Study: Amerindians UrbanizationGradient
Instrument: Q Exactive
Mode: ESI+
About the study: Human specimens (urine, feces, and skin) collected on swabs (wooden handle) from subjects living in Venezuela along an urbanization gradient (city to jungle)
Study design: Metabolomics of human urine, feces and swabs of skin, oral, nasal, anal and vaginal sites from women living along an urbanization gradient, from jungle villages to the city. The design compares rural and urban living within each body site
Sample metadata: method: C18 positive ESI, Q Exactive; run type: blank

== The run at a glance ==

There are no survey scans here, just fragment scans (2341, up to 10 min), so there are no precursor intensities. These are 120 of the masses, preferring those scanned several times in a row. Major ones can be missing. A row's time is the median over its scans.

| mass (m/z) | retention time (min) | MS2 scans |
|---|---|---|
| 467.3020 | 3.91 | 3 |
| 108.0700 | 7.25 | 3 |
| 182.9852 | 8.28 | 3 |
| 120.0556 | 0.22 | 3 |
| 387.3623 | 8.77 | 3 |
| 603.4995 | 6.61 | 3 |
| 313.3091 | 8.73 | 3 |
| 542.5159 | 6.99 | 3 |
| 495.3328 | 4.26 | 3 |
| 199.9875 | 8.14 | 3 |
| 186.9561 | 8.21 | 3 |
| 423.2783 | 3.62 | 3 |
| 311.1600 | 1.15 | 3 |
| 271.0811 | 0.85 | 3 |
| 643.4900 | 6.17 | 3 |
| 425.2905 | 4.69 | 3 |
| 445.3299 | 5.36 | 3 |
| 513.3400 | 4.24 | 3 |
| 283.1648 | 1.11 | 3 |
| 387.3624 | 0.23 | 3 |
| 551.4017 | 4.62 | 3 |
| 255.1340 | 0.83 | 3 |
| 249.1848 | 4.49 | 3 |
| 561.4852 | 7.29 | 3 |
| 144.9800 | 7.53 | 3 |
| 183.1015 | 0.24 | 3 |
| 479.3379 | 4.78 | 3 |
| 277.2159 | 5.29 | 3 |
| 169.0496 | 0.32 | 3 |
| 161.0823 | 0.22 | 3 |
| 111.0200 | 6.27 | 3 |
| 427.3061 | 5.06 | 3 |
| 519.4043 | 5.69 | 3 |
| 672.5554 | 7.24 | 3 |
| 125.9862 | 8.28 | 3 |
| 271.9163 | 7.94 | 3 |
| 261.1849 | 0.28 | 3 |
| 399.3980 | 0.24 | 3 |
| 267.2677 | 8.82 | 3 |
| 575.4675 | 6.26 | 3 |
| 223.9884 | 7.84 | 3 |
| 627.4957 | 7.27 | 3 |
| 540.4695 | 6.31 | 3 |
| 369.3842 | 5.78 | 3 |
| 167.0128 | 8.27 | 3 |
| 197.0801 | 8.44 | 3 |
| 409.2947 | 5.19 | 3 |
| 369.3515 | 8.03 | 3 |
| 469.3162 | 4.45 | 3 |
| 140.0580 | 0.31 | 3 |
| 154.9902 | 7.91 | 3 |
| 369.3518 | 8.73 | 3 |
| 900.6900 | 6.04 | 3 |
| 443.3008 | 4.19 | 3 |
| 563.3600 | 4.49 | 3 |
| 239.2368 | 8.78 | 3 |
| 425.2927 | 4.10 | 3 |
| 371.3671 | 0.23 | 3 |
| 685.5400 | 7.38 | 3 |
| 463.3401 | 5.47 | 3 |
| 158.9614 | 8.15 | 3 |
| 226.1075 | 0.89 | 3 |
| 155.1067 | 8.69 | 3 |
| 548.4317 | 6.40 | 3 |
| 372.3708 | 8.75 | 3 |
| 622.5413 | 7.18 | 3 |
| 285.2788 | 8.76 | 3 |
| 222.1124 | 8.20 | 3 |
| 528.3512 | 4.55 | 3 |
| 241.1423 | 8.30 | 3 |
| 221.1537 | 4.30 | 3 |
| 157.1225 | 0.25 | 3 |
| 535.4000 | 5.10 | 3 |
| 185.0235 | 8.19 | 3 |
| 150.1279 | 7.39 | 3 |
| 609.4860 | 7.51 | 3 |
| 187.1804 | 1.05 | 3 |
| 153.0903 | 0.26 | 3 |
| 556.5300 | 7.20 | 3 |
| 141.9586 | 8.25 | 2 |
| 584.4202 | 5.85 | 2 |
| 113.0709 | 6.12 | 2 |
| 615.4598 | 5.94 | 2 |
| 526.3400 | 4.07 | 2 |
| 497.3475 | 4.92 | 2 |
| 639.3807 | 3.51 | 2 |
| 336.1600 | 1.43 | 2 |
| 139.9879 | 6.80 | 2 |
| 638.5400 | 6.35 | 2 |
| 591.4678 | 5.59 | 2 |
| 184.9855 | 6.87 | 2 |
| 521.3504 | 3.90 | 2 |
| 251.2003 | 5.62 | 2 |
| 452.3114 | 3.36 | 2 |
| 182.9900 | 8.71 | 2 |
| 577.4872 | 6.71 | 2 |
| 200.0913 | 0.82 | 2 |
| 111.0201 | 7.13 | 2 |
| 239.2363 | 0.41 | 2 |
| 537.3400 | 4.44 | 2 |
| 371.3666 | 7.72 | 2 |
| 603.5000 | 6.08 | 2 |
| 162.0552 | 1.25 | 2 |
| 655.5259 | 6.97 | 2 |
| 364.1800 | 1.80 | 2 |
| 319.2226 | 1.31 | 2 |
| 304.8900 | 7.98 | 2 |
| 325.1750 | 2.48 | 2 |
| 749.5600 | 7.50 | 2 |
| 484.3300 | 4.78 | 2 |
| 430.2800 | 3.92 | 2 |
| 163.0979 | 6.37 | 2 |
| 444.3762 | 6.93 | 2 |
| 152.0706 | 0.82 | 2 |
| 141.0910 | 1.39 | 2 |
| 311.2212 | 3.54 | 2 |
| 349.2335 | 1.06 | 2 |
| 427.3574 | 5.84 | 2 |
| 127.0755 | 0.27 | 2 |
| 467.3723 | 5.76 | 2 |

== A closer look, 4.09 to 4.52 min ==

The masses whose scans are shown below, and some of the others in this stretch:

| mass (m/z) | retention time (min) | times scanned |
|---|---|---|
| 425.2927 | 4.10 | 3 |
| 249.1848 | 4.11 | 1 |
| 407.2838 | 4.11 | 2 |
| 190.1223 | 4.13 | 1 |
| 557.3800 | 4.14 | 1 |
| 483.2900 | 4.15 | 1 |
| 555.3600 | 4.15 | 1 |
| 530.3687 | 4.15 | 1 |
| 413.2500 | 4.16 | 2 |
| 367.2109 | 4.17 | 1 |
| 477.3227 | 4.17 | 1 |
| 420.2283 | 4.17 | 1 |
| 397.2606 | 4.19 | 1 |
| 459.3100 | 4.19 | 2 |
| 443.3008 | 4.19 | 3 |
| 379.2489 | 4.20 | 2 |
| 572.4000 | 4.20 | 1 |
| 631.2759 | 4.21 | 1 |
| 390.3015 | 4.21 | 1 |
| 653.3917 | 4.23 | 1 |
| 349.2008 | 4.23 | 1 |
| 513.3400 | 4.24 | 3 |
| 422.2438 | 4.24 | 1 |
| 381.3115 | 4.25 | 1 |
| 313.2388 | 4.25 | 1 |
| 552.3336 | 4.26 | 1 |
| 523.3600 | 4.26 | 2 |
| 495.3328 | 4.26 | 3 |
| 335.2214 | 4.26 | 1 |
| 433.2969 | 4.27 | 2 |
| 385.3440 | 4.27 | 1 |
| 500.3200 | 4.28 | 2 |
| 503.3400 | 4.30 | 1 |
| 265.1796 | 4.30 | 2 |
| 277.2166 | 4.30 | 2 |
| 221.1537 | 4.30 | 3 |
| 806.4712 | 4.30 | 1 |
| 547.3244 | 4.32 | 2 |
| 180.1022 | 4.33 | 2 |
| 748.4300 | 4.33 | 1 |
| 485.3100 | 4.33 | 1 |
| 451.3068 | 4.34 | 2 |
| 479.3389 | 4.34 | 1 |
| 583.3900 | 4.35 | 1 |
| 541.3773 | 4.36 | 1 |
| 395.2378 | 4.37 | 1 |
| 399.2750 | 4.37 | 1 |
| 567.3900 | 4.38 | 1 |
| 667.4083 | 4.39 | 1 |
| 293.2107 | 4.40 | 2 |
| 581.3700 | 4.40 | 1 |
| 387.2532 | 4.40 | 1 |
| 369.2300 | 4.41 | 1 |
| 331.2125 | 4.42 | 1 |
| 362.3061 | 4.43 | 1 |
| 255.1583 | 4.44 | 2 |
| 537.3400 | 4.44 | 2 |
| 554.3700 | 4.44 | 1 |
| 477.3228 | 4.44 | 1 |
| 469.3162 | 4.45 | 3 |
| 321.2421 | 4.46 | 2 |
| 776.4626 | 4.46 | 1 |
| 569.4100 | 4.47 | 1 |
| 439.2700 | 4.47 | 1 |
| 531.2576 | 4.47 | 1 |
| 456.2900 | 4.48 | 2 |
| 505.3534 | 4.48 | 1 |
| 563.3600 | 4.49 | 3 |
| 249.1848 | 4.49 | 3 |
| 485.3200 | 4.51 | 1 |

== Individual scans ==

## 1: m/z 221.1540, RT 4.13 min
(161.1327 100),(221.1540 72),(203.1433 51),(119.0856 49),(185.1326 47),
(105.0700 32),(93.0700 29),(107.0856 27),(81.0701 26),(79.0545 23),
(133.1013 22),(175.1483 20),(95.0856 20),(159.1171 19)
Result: Composition C14H21O2+; not identified further.
Fragment ions: 221.1540 C14H21O2+ (precursor); 203.1433 C14H19O+ (loss of H2O); 185.1326 C14H17+ (loss of 2 H2O); 175.1483 C13H19+ (loss of CH2O2); 161.1327 C12H17+ (loss of C2H4O2); 159.1171 C12H15+ (loss of C2H6O2); 119.0856 C9H11+; 107.0856 C8H11+; 105.0700 C8H9+; 95.0856 C7H11+; 93.0700 C7H9+; 81.0701 C6H9+; 79.0545 C6H7+

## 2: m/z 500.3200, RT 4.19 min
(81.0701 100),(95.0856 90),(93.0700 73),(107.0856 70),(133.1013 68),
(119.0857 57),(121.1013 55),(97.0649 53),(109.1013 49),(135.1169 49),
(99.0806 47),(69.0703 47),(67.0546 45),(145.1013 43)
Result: Ion formula probably C26H46NO8+.
Fragment ions: 145.1013 C11H13+; 119.0857 C9H11+; 109.1013 C8H13+; 107.0856 C8H11+; 99.0806 C6H11O+; 97.0649 C6H9O+; 95.0856 C7H11+; 93.0700 C7H9+; 81.0701 C6H9+; 69.0703 C5H9+; 67.0546 C5H7+

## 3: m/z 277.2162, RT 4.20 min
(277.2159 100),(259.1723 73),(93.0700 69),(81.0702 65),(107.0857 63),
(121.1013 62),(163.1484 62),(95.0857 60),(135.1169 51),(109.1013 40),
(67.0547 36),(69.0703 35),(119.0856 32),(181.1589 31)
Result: Composition C18H29O2+; not identified further.
Fragment ions: 277.2159 C18H29O2+ (precursor); 181.1589 C12H21O+ (loss of C6H8O); 163.1484 C12H19+; 119.0856 C9H11+; 109.1013 C8H13+; 107.0857 C8H11+; 95.0857 C7H11+; 93.0700 C7H9+; 81.0702 C6H9+; 69.0703 C5H9+; 67.0547 C5H7+

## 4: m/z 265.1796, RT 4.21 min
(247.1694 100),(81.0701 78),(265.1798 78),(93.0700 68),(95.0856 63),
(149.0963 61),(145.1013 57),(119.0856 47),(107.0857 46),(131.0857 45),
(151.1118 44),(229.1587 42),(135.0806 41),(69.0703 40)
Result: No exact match. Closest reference: FA 18:2;O3 ([M+H-2H2O]+ 293.2111), shifted by -28.0313 (-C2H4). That gives C16H25O3+. Treat the relationship as a lead only.
Fragment ions: 265.1798 C16H25O3+ (precursor); 247.1694 C16H23O2+ (loss of H2O); 229.1587 C16H21O+ (loss of 2 H2O); 151.1118 C10H15O+; 149.0963 C10H13O+; 145.1013 C11H13+; 135.0806 C9H11O+; 131.0857 C10H11+; 119.0856 C9H11+; 107.0857 C8H11+; 95.0856 C7H11+; 93.0700 C7H9+; 81.0701 C6H9+; 69.0703 C5H9+

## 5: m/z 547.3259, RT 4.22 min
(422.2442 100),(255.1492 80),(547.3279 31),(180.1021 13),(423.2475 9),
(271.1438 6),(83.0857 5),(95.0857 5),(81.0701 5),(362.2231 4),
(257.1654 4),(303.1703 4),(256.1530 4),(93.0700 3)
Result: C32H43N4O4+; most likely C32H42N4O4 as [M+H]+. No structure assigned. This scan alone may not settle the call.
Fragment ions: 547.3279 C32H43N4O4+ (precursor); 422.2442 C25H32N3O3+; 362.2231 C23H28N3O+; 271.1438 C16H19N2O2+; 255.1492 C16H19N2O+; 180.1021 C10H14NO2+; 95.0857 C7H11+; 83.0857 C6H11+; 81.0701 C6H9+

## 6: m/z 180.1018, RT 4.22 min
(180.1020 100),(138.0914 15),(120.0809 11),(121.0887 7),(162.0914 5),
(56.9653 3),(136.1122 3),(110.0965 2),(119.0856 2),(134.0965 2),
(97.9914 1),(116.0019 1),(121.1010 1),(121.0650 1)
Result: Composition C10H14NO2+; not identified further.
Fragment ions: 180.1020 C10H14NO2+ (precursor); 162.0914 C10H12NO+ (loss of H2O); 138.0914 C8H12NO+ (loss of C2H2O); 136.1122 C9H14N+ (loss of CO2); 134.0965 C9H12N+ (loss of CH2O2); 121.0650 C8H9O+ (loss of C2H5NO); 120.0809 C8H10N+ (loss of C2H4O2); 119.0856 C9H11+ (loss of CH3NO2); 110.0965 C7H12N+ (loss of C3H2O2)

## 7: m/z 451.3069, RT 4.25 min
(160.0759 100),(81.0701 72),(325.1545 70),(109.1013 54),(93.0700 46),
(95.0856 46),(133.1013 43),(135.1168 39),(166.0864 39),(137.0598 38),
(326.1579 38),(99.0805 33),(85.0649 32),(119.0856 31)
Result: Ion formula probably C26H43O6+. This scan alone may not settle the call.
Fragment ions: 137.0598 C8H9O2+; 119.0856 C9H11+; 109.1013 C8H13+; 99.0805 C6H11O+; 95.0856 C7H11+; 93.0700 C7H9+; 85.0649 C5H9O+; 81.0701 C6H9+

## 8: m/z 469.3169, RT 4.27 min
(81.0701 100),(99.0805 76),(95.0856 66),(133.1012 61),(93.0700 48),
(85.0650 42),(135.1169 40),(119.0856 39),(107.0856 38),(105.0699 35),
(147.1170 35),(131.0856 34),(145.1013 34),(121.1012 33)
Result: Ion formula probably C26H45O7+. This ion alone may not settle the call.
Fragment ions: 145.1013 C11H13+; 131.0856 C10H11+; 119.0856 C9H11+; 107.0856 C8H11+; 105.0699 C8H9+; 99.0805 C6H11O+; 95.0856 C7H11+; 93.0700 C7H9+; 85.0650 C5H9O+; 81.0701 C6H9+

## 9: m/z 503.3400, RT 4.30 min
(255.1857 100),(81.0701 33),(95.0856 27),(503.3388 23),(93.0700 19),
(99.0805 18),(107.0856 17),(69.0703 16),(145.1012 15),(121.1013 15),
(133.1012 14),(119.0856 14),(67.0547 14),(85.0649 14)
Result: Composition C30H47O6+; not identified further.
Fragment ions: 503.3388 C30H47O6+ (precursor); 145.1012 C11H13+; 119.0856 C9H11+; 107.0856 C8H11+; 99.0805 C6H11O+; 95.0856 C7H11+; 93.0700 C7H9+; 85.0649 C5H9O+; 81.0701 C6H9+; 69.0703 C5H9+; 67.0547 C5H7+

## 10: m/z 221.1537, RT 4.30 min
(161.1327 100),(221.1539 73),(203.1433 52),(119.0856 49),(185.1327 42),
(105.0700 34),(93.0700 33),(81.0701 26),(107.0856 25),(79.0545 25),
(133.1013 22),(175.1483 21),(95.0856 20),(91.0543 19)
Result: Composition C14H21O2+; not identified further.
Fragment ions: 221.1539 C14H21O2+ (precursor); 203.1433 C14H19O+ (loss of H2O); 185.1327 C14H17+ (loss of 2 H2O); 175.1483 C13H19+ (loss of CH2O2); 161.1327 C12H17+ (loss of C2H4O2); 119.0856 C9H11+; 107.0856 C8H11+; 105.0700 C8H9+; 95.0856 C7H11+; 93.0700 C7H9+; 91.0543 C7H7+; 81.0701 C6H9+; 79.0545 C6H7+

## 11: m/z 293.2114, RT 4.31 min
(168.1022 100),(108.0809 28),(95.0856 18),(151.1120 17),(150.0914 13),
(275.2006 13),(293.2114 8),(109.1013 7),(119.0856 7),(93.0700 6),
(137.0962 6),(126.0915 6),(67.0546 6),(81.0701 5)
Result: Composition C18H29O3+; not identified further. Some main peaks are unassigned, so the spectrum may be mixed.

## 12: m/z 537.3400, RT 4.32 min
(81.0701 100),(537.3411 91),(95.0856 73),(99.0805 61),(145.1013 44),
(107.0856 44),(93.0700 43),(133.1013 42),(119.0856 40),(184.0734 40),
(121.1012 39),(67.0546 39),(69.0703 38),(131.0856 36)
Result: Low-mass fragments fit 145.1013 C11H13+, 131.0856 C10H11+, 119.0856 C9H11+, 107.0856 C8H11+, 95.0856 C7H11+, 93.0700 C7H9+, 81.0701 C6H9+, 69.0703 C5H9+, 67.0546 C5H7+. No formula scored well. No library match.

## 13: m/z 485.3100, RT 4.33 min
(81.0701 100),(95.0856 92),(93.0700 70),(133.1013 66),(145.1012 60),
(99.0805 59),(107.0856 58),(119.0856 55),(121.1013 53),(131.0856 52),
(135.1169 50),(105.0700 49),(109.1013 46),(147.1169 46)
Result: C26H45O8+; most likely C26H44O8 as [M+H]+. No structure assigned.
Fragment ions: 145.1012 C11H13+; 131.0856 C10H11+; 119.0856 C9H11+; 109.1013 C8H13+; 107.0856 C8H11+; 105.0700 C8H9+; 99.0805 C6H11O+; 95.0856 C7H11+; 93.0700 C7H9+; 81.0701 C6H9+

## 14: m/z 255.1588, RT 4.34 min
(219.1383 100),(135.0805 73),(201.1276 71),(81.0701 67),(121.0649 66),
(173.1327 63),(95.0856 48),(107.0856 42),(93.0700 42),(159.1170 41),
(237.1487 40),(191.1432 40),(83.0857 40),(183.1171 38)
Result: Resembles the [M+H-H2O]+ spectrum of FA 18:2;O3 (m/z 311.2217); the precursor differs by -C4H8. That gives C14H23O4+. The formula is firmer than the structure.
Fragment ions: 237.1487 C14H21O3+ (loss of H2O); 219.1383 C14H19O2+ (loss of 2 H2O); 201.1276 C14H17O+ (loss of 3 H2O); 183.1171 C14H15+; 173.1327 C13H17+; 159.1170 C12H15+; 135.0805 C9H11O+; 121.0649 C8H9O+; 107.0856 C8H11+; 95.0856 C7H11+; 93.0700 C7H9+; 83.0857 C6H11+; 81.0701 C6H9+

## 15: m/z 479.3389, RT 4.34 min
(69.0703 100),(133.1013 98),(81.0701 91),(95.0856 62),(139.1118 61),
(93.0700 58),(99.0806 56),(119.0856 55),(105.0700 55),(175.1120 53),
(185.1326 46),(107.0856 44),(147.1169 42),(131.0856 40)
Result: Composition C28H47O6+; not identified further.
Possible structures for C28H46O6 [M+H]+ (probability): CCC(O)C(C)C1OC1CC(C)(O)C=CC=C(C)C1OC(=O)CC(O)CCC(C)CC=CC1C, p=0.05; CCC(OC)C(C)C1OC1C(O)C(C)C=CC=C(C)C1OC(=O)CC(O)CCCCC=CC1C, p=0.04; C=CCOC(=O)CC1CCC(C)C(C(C)=CC=CC(C)CC2(C)OC2C(C)C(OC)C(C)O)O1, p=0.03; CCC(O)C(C)C1OC1CC(C)C=CC=C(C)C1OC(=O)CC(O)CCC(C)C(O)C=CC1C (in silico), p=0.03; something else, p=0.85
Fragment ions: 185.1326 C14H17+; 175.1120 C12H15O+; 139.1118 C9H15O+; 131.0856 C10H11+; 119.0856 C9H11+; 107.0856 C8H11+; 105.0700 C8H9+; 99.0806 C6H11O+; 95.0856 C7H11+; 93.0700 C7H9+; 81.0701 C6H9+; 69.0703 C5H9+

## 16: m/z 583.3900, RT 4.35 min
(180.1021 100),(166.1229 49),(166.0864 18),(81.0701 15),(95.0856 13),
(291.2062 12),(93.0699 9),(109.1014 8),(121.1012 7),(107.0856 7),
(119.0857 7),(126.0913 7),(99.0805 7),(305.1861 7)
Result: Low-mass fragments fit 119.0857 C9H11+, 109.1014 C8H13+, 107.0856 C8H11+, 95.0856 C7H11+, 93.0699 C7H9+, 81.0701 C6H9+. No formula scored well. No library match.

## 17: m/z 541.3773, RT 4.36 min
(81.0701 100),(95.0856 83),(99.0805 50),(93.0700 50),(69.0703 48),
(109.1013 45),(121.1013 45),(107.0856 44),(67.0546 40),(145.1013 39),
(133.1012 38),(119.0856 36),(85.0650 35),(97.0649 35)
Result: Low-mass fragments fit 145.1013 C11H13+, 119.0856 C9H11+, 109.1013 C8H13+, 107.0856 C8H11+, 95.0856 C7H11+, 93.0700 C7H9+, 81.0701 C6H9+, 69.0703 C5H9+, 67.0546 C5H7+. No formula scored well. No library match.

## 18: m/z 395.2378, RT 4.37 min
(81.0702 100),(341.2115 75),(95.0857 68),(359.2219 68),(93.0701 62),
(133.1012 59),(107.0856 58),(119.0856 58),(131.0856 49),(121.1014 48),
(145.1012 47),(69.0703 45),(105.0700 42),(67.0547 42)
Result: Low-mass fragments fit 145.1012 C11H13+, 131.0856 C10H11+, 119.0856 C9H11+, 107.0856 C8H11+, 105.0700 C8H9+, 95.0857 C7H11+, 93.0701 C7H9+, 81.0702 C6H9+, 69.0703 C5H9+, 67.0547 C5H7+. No formula scored well. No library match.

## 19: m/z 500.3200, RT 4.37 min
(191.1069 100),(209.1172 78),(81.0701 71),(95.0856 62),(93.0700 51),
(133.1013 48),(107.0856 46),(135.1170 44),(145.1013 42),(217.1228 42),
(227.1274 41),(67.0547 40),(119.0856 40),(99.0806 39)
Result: Ion formula probably C26H46NO8+.
Fragment ions: 227.1274 C12H19O4+; 217.1228 C14H17O2+; 209.1172 C12H17O3+; 191.1069 C12H15O2+; 145.1013 C11H13+; 119.0856 C9H11+; 107.0856 C8H11+; 99.0806 C6H11O+; 95.0856 C7H11+; 93.0700 C7H9+; 81.0701 C6H9+; 67.0547 C5H7+

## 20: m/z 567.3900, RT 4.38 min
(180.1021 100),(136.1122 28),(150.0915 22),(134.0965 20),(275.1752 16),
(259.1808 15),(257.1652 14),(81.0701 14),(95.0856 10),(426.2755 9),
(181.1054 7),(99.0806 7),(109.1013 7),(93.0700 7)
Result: Low-mass fragments fit 136.1122 C9H14N+, 134.0965 C9H12N+, 109.1013 C8H13+, 95.0856 C7H11+, 93.0700 C7H9+, 81.0701 C6H9+. No formula scored well. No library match.

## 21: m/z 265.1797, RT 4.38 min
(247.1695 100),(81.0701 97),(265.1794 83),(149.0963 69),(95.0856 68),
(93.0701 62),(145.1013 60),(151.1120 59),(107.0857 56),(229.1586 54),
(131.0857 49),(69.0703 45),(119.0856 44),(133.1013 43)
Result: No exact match. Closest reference: FA 18:2;O3 ([M+H-2H2O]+ 293.2111), shifted by -28.0313 (-C2H4). Ion formula C16H25O3+. The link is tentative.
Fragment ions: 265.1794 C16H25O3+ (precursor); 247.1695 C16H23O2+ (loss of H2O); 229.1586 C16H21O+ (loss of 2 H2O); 151.1120 C10H15O+; 149.0963 C10H13O+; 145.1013 C11H13+; 131.0857 C10H11+; 119.0856 C9H11+; 107.0857 C8H11+; 95.0856 C7H11+; 93.0701 C7H9+; 81.0701 C6H9+; 69.0703 C5H9+

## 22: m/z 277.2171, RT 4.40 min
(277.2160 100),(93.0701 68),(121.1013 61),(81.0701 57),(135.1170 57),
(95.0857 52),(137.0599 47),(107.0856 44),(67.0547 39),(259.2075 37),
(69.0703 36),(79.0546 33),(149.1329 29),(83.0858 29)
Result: Composition C18H29O2+; not identified further.
Fragment ions: 277.2160 C18H29O2+ (precursor); 259.2075 C18H27O+ (loss of H2O); 149.1329 C11H17+; 137.0599 C8H9O2+; 107.0856 C8H11+; 95.0857 C7H11+; 93.0701 C7H9+; 83.0858 C6H11+; 81.0701 C6H9+; 79.0546 C6H7+; 69.0703 C5H9+; 67.0547 C5H7+

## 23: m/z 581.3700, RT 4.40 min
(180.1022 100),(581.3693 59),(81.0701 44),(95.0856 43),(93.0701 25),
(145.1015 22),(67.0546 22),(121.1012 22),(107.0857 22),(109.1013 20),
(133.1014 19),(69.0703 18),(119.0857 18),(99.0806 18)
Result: Low-mass fragments fit 145.1015 C11H13+, 119.0857 C9H11+, 109.1013 C8H13+, 107.0857 C8H11+, 95.0856 C7H11+, 93.0701 C7H9+, 81.0701 C6H9+, 69.0703 C5H9+, 67.0546 C5H7+. No formula scored well. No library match.

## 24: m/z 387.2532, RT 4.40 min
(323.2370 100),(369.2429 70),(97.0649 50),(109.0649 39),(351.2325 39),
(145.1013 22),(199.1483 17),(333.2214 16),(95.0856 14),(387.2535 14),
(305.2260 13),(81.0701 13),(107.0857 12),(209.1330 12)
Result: Composition C24H35O4+; not identified further.
Fragment ions: 387.2535 C24H35O4+ (precursor); 369.2429 C24H33O3+ (loss of H2O); 351.2325 C24H31O2+ (loss of 2 H2O); 333.2214 C24H29O+ (loss of 3 H2O); 323.2370 C23H31O+ (loss of CH2O2 + H2O); 305.2260 C23H29+; 209.1330 C16H17+; 199.1483 C15H19+; 145.1013 C11H13+; 109.0649 C7H9O+; 107.0857 C8H11+; 97.0649 C6H9O+; 95.0856 C7H11+; 81.0701 C6H9+

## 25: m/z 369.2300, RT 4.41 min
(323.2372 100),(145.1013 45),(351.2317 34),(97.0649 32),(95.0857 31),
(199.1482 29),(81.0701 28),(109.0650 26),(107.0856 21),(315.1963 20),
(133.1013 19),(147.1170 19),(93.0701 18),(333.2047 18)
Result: Low-mass fragments fit 145.1013 C11H13+, 107.0856 C8H11+, 95.0857 C7H11+, 93.0701 C7H9+, 81.0701 C6H9+. No formula scored well. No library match.

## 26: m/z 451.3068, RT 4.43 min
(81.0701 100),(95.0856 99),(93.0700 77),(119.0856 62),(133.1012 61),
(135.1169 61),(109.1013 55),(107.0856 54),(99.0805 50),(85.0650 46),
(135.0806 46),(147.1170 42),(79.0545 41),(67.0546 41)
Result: C26H43O6+; most likely C26H42O6 as [M+H]+. No structure assigned.
Fragment ions: 135.0806 C9H11O+; 119.0856 C9H11+; 109.1013 C8H13+; 107.0856 C8H11+; 99.0805 C6H11O+; 95.0856 C7H11+; 93.0700 C7H9+; 85.0650 C5H9O+; 81.0701 C6H9+; 79.0545 C6H7+; 67.0546 C5H7+

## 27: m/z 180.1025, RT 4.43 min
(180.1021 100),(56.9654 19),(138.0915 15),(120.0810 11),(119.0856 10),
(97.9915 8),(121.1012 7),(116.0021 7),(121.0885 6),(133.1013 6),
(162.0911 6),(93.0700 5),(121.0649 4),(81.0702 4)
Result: Composition C10H14NO2+; not identified further. This scan alone may not settle the call.
Fragment ions: 180.1021 C10H14NO2+ (precursor); 162.0911 C10H12NO+ (loss of H2O); 138.0915 C8H12NO+ (loss of C2H2O); 121.0649 C8H9O+ (loss of C2H5NO); 120.0810 C8H10N+ (loss of C2H4O2); 119.0856 C9H11+ (loss of CH3NO2); 93.0700 C7H9+ (loss of C3H5NO2); 81.0702 C6H9+ (loss of C4H5NO2)

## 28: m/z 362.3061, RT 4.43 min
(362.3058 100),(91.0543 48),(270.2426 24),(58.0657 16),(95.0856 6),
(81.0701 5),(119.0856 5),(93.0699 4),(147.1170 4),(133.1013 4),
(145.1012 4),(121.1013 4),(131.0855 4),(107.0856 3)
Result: [M]+ of C23H40NO2; probably C[N+](C)(CCCCCCCCCCCCCC(=O)O)Cc1ccccc1 or a near isomer. Class: Benzene and substituted derivatives.
Fragment ions: 362.3058 C23H40NO2+ (precursor); 270.2426 C16H32NO2+ (loss of C7H8); 145.1012 C11H13+; 131.0855 C10H11+; 119.0856 C9H11+; 107.0856 C8H11+; 95.0856 C7H11+; 93.0699 C7H9+; 91.0543 C7H7+; 81.0701 C6H9+; 58.0657 C3H8N+

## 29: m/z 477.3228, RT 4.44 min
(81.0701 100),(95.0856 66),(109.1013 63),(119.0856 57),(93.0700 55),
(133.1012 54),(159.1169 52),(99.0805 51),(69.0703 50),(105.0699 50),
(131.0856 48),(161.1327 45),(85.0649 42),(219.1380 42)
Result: Composition C28H45O6+; not identified further.
Possible structures for C28H44O6 [M+H]+ (probability): CCC(O)C(C)C1OC1CC(C)C=CC=C(C)C1OC(=O)CC(O)C=CC(C)C(O)C=CC1C (in silico), p=0.10; CCC(O)C(C)C1OC1CC(C)C=CC=C(C)C1OC(=O)C=CCCC(C)(O)C(O)C=CC1C, p=0.07; something else, p=0.83
Fragment ions: 219.1380 C14H19O2+; 161.1327 C12H17+; 159.1169 C12H15+; 131.0856 C10H11+; 119.0856 C9H11+; 109.1013 C8H13+; 105.0699 C8H9+; 99.0805 C6H11O+; 95.0856 C7H11+; 93.0700 C7H9+; 85.0649 C5H9O+; 81.0701 C6H9+; 69.0703 C5H9+

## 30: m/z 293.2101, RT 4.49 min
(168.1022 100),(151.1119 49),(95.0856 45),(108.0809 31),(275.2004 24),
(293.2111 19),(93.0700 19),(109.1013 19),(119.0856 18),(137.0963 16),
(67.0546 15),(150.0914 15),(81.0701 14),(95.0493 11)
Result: Composition C18H29O3+; not identified further.
Fragment ions: 293.2111 C18H29O3+ (precursor); 275.2004 C18H27O2+ (loss of H2O); 151.1119 C10H15O+; 137.0963 C9H13O+; 119.0856 C9H11+; 109.1013 C8H13+; 95.0856 C7H11+; 95.0493 C6H7O+; 93.0700 C7H9+; 81.0701 C6H9+; 67.0546 C5H7+

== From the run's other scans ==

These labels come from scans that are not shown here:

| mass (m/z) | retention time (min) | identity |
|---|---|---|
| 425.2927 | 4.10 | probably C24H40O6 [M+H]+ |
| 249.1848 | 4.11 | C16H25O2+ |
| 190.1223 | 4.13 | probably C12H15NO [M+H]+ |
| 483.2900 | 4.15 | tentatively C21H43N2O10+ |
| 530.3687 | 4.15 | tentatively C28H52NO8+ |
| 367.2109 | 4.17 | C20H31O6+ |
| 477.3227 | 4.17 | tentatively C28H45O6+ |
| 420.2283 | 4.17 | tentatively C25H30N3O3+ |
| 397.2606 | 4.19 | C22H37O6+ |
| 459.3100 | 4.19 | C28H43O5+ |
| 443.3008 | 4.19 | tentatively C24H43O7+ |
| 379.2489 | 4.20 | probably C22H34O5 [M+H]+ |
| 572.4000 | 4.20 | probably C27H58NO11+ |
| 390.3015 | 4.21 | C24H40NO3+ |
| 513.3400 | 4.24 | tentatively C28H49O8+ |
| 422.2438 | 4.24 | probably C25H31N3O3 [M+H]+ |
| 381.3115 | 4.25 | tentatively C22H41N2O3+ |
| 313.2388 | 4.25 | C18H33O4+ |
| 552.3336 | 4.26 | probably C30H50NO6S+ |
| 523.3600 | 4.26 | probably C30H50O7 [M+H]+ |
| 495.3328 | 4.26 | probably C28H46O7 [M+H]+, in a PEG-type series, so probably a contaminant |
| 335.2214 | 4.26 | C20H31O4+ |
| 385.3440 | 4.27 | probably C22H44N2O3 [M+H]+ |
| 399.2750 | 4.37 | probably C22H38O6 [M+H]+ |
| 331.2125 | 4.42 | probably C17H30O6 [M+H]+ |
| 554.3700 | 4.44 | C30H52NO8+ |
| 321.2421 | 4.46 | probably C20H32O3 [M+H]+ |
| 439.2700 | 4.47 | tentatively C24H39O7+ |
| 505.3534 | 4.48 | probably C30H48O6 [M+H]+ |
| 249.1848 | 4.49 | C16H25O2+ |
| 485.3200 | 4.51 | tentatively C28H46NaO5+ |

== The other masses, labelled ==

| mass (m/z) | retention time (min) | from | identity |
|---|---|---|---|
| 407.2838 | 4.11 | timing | probably [M+H-H2O]+ of the molecule that gives 425.2927 (C24H40O6) |
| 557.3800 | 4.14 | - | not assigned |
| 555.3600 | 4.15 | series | probably an ethoxylated polymer, in a series 44.026 Da apart in neutral mass |
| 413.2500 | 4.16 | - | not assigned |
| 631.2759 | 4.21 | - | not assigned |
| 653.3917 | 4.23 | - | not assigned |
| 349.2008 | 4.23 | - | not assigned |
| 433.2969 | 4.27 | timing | probably [M+H-H2O]+ of the molecule that gives 451.3068 (C26H42O6), in a PEG-type series, so probably a contaminant |
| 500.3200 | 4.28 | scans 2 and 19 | tentatively C26H46NO8+ |
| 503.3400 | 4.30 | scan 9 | C30H47O6+ |
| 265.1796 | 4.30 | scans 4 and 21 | C16H25O3+ |
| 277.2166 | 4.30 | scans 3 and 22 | C18H29O2+ |
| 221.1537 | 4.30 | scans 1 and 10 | C14H21O2+ |
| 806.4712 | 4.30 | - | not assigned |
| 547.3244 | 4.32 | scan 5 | probably C32H42N4O4 [M+H]+ |
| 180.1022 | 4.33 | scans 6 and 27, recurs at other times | C10H14NO2+ (perhaps background, or a peak's tail) |
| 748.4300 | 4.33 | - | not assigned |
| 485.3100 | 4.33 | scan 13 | probably C26H44O8 [M+H]+ |
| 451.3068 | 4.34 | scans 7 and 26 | probably C26H42O6 [M+H]+, in a PEG-type series, so probably a contaminant |
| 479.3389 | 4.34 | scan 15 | C28H47O6+ |
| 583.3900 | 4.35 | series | probably an ethoxylated polymer, in a series 44.026 Da apart in neutral mass |
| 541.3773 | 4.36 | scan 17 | not assigned |
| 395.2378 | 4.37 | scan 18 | not assigned |
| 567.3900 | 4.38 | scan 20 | not assigned |
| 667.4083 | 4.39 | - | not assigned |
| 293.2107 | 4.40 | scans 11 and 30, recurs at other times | probably C18H29O3+ (the spectrum may be mixed) (perhaps background, or a peak's tail) |
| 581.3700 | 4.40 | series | probably an ethoxylated polymer, in a series 44.026 Da apart in neutral mass |
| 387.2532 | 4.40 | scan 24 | C24H35O4+ |
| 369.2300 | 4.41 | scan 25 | not assigned |
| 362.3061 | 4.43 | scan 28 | likely C[N+](C)(CCCCCCCCCCCCCC(=O)O)Cc1ccccc1 or an isomer, C23H40NO2 [M]+ |
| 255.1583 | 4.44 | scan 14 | C14H23O4+ |
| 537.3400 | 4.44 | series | probably an ethoxylated polymer, in a series 44.026 Da apart in neutral mass |
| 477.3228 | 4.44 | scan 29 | C28H45O6+ |
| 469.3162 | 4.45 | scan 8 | tentatively C26H45O7+ |
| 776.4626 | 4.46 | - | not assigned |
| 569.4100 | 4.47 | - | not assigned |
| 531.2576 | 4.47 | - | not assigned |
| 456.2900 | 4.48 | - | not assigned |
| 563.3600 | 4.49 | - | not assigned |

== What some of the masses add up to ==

- At 4.10 min, 2 masses probably come from one molecule, C24H40O6: 425.2927 [M+H]+ and 407.2838 [M+H-H2O]+.
- At 4.34 min, 2 masses probably come from one molecule, C26H42O6, in a PEG-type series, so probably a contaminant: 451.3068 [M+H]+ and 433.2969 [M+H-H2O]+.